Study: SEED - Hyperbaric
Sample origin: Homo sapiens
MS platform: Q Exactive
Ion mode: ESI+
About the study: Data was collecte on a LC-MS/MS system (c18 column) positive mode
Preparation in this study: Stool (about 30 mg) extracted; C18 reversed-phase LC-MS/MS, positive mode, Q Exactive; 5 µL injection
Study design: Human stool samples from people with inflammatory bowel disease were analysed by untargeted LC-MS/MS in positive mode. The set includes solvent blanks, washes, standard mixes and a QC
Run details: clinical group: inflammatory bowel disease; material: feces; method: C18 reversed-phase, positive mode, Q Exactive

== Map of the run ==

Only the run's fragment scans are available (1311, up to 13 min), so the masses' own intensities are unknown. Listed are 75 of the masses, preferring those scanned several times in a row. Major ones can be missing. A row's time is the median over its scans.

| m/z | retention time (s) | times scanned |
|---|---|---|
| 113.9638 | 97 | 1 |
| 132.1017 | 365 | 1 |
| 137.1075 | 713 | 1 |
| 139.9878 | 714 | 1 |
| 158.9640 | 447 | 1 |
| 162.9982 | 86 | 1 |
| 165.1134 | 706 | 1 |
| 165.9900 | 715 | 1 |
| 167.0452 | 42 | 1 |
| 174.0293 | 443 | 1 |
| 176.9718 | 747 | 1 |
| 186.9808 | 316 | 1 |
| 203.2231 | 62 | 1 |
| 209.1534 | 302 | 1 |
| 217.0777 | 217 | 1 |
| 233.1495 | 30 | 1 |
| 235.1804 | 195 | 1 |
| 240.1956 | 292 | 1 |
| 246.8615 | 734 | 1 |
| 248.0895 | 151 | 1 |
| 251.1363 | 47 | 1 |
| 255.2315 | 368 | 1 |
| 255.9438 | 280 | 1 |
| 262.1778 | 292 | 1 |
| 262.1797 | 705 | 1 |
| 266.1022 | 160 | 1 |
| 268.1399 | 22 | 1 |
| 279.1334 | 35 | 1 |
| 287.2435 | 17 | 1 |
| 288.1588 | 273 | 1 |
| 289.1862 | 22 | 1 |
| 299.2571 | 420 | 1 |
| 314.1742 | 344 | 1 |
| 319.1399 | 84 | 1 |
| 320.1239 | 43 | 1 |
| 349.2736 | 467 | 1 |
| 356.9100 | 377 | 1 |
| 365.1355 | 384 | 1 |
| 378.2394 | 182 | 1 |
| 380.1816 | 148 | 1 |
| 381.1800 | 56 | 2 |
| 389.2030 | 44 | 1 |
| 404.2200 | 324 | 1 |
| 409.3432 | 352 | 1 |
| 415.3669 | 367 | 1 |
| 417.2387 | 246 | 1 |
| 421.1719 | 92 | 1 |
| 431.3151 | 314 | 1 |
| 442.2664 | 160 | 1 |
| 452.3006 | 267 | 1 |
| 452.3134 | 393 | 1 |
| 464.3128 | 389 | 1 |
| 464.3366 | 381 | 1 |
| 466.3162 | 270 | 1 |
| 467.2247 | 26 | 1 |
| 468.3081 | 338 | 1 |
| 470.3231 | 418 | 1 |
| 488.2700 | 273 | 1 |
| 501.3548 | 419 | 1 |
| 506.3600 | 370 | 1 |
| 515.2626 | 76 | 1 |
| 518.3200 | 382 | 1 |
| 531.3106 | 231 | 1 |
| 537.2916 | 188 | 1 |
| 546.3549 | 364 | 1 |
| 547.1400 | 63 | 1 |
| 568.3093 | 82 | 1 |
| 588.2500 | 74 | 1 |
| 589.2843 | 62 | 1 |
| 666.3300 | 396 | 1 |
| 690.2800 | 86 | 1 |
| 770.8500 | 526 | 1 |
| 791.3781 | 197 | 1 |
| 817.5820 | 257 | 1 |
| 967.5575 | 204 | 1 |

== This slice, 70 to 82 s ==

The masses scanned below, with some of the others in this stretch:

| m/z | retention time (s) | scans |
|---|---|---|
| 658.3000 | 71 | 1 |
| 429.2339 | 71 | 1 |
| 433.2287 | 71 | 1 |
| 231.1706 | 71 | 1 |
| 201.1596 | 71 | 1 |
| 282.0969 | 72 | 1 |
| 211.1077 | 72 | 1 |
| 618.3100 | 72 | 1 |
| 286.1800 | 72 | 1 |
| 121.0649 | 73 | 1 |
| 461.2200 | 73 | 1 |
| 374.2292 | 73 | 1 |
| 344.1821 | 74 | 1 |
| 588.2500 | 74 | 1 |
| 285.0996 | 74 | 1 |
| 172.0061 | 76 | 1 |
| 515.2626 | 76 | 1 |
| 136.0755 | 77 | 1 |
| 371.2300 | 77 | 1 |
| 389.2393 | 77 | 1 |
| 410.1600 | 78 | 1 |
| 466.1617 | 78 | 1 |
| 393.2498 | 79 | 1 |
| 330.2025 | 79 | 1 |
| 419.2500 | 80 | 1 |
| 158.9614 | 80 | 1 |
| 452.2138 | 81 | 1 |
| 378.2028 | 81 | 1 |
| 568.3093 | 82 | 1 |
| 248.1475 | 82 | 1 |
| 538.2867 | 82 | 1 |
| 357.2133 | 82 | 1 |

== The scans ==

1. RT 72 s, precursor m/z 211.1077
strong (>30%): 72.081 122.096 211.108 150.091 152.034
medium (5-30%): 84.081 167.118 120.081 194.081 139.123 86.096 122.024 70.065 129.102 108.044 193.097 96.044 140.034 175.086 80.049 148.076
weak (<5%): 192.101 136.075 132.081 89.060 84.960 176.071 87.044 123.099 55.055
Likely formula C10H14N2O3 ([M+H]+, ion C10H15N2O3+). Confidence 0.90.
Structure candidates for C10H14N2O3 [M+H]+, most likely first:
NCCCCn1c(C=O)ccc1C(=O)O (in silico): 0.12
other: 0.88

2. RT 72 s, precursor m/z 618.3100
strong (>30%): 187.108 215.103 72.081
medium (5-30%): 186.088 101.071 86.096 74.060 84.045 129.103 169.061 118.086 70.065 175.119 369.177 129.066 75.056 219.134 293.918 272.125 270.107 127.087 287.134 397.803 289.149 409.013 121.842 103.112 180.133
By mass alone: 101.071 C4H9N2O+, 86.096 C5H12N+, 84.045 C4H6NO+, 74.060 C3H8NO+, 72.081 C4H10N+. Possible markers: 86.096 (leucine or isoleucine immonium).

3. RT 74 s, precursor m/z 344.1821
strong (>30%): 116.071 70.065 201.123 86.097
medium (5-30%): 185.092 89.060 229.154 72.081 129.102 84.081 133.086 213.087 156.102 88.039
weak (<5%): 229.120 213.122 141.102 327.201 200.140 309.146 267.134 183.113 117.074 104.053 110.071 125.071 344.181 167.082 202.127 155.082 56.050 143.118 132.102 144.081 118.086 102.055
Ion formula C15H26N3O6+; adduct and structure open. Confidence 1.00. Likely class: Carboxylic acids and derivatives.

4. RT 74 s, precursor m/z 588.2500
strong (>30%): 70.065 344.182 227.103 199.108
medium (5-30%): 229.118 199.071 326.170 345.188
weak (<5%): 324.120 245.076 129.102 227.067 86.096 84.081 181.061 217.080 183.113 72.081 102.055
Likely formula C24H37N5O12 ([M+H]+, ion C24H38N5O12+). Confidence 1.00. Likely class: Polypeptides.
Structure candidates for C24H37N5O12 [M+H]+, most likely first:
CC(C)C(NC(=O)C(CCC(=O)O)NC(=O)C1CCCN1C(=O)C(CC(=O)O)NC(=O)C(N)CCC(=O)O)C(=O)O (in silico): 0.17
other: 0.83

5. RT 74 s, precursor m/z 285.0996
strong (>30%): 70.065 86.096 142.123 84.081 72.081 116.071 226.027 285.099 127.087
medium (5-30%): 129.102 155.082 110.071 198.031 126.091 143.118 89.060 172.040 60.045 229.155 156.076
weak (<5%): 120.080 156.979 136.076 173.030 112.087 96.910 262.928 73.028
Best ion formula, uncertain: C13H18ClN2O3+. Confidence 0.54.

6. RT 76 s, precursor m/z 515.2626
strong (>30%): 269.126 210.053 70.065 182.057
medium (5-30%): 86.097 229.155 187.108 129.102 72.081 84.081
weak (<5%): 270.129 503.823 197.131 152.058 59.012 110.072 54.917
By mass alone: 86.097 C5H12N+, 84.081 C5H10N+, 72.081 C4H10N+, 70.065 C4H8N+. Possible markers: 86.097 (leucine or isoleucine immonium), 70.065 (proline immonium).

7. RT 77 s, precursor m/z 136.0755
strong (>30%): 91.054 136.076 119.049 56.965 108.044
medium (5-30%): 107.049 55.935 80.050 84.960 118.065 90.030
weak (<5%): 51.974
Ion formula C8H10NO+; adduct and structure open. Confidence 1.00.

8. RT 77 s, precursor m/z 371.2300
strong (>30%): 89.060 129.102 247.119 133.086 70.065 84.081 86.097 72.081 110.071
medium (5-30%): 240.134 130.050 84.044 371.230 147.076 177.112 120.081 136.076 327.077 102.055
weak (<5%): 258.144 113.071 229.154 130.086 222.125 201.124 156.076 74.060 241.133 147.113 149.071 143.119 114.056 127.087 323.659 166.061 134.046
Best ion formula, uncertain: C17H31N4O5+. A better scan would help confirm this. Confidence 0.85.
Structure candidates, most likely first:
Glu-Lys-Leu, CC(C)CC(NC(=O)C(CCCCN)NC(=O)C(N)CCC(=O)O)C(=O)O as [M+H-H2O]+: 0.04
CC(C)CC(NC(=O)C(CCCCN)NC(=O)C1CCC(=O)N1)C(=O)O as [M+H]+ (in silico): 0.03
Glu-Lys-Ile, CCC(C)C(NC(=O)C(CCCCN)NC(=O)C(N)CCC(=O)O)C(=O)O as [M+H-H2O]+: 0.03
other: 0.90

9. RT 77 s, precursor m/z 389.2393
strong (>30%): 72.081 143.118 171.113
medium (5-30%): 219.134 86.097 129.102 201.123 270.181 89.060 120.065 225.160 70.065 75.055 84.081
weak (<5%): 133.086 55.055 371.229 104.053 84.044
Likely formula C17H32N4O6 ([M+H]+, ion C17H33N4O6+). Confidence 0.99. Likely class: Polypeptides.
Structure candidates for C17H32N4O6 [M+H]+, most likely first:
CCC(C)C(NC(=O)CN)C(=O)NC(C(=O)NC(C(=O)O)C(C)O)C(C)C (in silico): 0.13
other: 0.87

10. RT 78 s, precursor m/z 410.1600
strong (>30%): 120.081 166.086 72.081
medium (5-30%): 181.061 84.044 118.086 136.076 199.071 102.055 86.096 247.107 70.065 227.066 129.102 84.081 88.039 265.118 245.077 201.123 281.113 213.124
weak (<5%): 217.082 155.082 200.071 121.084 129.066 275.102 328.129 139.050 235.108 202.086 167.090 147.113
By mass alone: 136.076 C8H10NO+, 120.081 C8H10N+, 118.086 C5H12NO2+, 84.044 C4H6NO+, 72.081 C4H10N+. Possible markers: 136.076 (tyrosine immonium), 120.081 (phenylalanine immonium), 84.044 (glutamate or glutamine fragment).

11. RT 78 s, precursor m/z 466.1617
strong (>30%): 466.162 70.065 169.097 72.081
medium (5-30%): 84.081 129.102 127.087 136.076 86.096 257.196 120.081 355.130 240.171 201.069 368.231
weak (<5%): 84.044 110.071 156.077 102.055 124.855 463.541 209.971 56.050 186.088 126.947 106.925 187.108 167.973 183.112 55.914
Ranked ion formulas (unconfirmed): C24H24N3O7+ 0.10. By mass alone: 169.097 C8H13N2O2+, 129.102 C6H13N2O+, 84.081 C5H10N+, 72.081 C4H10N+, 70.065 C4H8N+. Possible markers: 84.081 (lysine or pipecolate immonium), 70.065 (proline immonium).

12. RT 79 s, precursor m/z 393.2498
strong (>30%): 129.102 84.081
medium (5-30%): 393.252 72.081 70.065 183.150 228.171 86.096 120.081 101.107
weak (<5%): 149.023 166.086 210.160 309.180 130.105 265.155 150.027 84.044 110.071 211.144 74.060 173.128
Likely Val-Lys-Phe, CC(C)C(N)C(=O)NC(CCCCN)C(=O)NC(Cc1ccccc1)C(=O)O or a close isomer (C20H32N4O4, [M+H]+). Confidence 0.74. Likely class: Polypeptides.

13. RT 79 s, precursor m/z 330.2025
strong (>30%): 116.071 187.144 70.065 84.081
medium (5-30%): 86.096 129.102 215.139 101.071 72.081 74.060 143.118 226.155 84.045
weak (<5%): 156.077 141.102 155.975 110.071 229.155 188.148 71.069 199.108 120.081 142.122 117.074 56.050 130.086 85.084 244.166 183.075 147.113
Likely formula C15H27N3O5 ([M+H]+, ion C15H28N3O5+). Confidence 0.97. Likely class: Carboxylic acids and derivatives.
Structure candidates for C15H27N3O5 [M+H]+, most likely first:
Thr-Ile-Pro, CCC(C)C(NC(=O)C(N)C(C)O)C(=O)N1CCCC1C(=O)O: 0.17
Thr-Leu-Pro, CC(C)CC(NC(=O)C(N)C(C)O)C(=O)N1CCCC1C(=O)O: 0.09
other: 0.74

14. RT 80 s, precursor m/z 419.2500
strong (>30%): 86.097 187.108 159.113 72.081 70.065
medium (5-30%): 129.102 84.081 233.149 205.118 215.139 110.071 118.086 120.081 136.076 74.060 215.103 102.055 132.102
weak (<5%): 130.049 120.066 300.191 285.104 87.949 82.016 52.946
Best ion formula, uncertain: C18H35N4O7+. Another ion of the same compound would help confirm this. Confidence 0.87.

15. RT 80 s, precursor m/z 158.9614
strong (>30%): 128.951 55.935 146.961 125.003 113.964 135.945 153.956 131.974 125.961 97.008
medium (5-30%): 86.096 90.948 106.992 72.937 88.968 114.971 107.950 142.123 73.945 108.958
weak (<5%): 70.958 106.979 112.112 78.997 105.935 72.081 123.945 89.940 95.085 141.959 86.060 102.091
Reads as salt cluster ion. Confidence 0.80.

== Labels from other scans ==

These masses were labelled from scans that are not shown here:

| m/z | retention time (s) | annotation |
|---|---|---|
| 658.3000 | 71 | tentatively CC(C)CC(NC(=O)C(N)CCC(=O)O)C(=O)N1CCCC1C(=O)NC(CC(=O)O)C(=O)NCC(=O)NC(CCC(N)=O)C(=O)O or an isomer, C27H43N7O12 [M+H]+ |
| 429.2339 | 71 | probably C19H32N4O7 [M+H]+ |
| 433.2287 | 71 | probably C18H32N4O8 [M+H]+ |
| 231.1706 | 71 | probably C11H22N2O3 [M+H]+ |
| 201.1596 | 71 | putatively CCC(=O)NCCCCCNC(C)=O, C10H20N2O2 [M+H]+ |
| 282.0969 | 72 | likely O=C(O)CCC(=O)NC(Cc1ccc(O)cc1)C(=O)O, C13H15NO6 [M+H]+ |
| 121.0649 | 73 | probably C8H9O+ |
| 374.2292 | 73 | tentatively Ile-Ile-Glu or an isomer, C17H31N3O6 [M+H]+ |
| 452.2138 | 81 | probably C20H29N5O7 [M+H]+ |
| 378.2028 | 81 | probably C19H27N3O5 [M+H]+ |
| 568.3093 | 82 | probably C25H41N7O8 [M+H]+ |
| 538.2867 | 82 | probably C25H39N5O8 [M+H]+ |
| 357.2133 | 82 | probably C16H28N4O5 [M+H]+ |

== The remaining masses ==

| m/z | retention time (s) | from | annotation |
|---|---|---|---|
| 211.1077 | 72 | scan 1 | probably C10H14N2O3 [M+H]+ |
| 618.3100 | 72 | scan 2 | unknown |
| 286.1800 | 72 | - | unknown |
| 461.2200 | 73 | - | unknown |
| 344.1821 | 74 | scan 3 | C15H26N3O6+ |
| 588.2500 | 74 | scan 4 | probably C24H37N5O12 [M+H]+ |
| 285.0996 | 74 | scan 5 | tentatively C13H18ClN2O3+ |
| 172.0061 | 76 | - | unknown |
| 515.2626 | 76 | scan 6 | unknown |
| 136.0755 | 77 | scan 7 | C8H10NO+ |
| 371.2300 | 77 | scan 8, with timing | probably [M+H-H2O]+ of the molecule that gives 389.2393 (C17H32N4O6) |
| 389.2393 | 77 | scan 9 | probably C17H32N4O6 [M+H]+ |
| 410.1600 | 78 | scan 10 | unknown |
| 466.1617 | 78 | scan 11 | unknown |
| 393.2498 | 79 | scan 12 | likely Val-Lys-Phe or an isomer, C20H32N4O4 [M+H]+ |
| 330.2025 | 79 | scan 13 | probably C15H27N3O5 [M+H]+ |
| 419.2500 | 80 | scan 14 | tentatively C18H35N4O7+ |
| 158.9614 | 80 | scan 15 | probably a salt cluster ion |
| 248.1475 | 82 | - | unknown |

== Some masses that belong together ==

- At 77 s, 2 masses probably come from one molecule, C17H32N4O6: 389.2393 [M+H]+ and 371.2300 [M+H-H2O]+.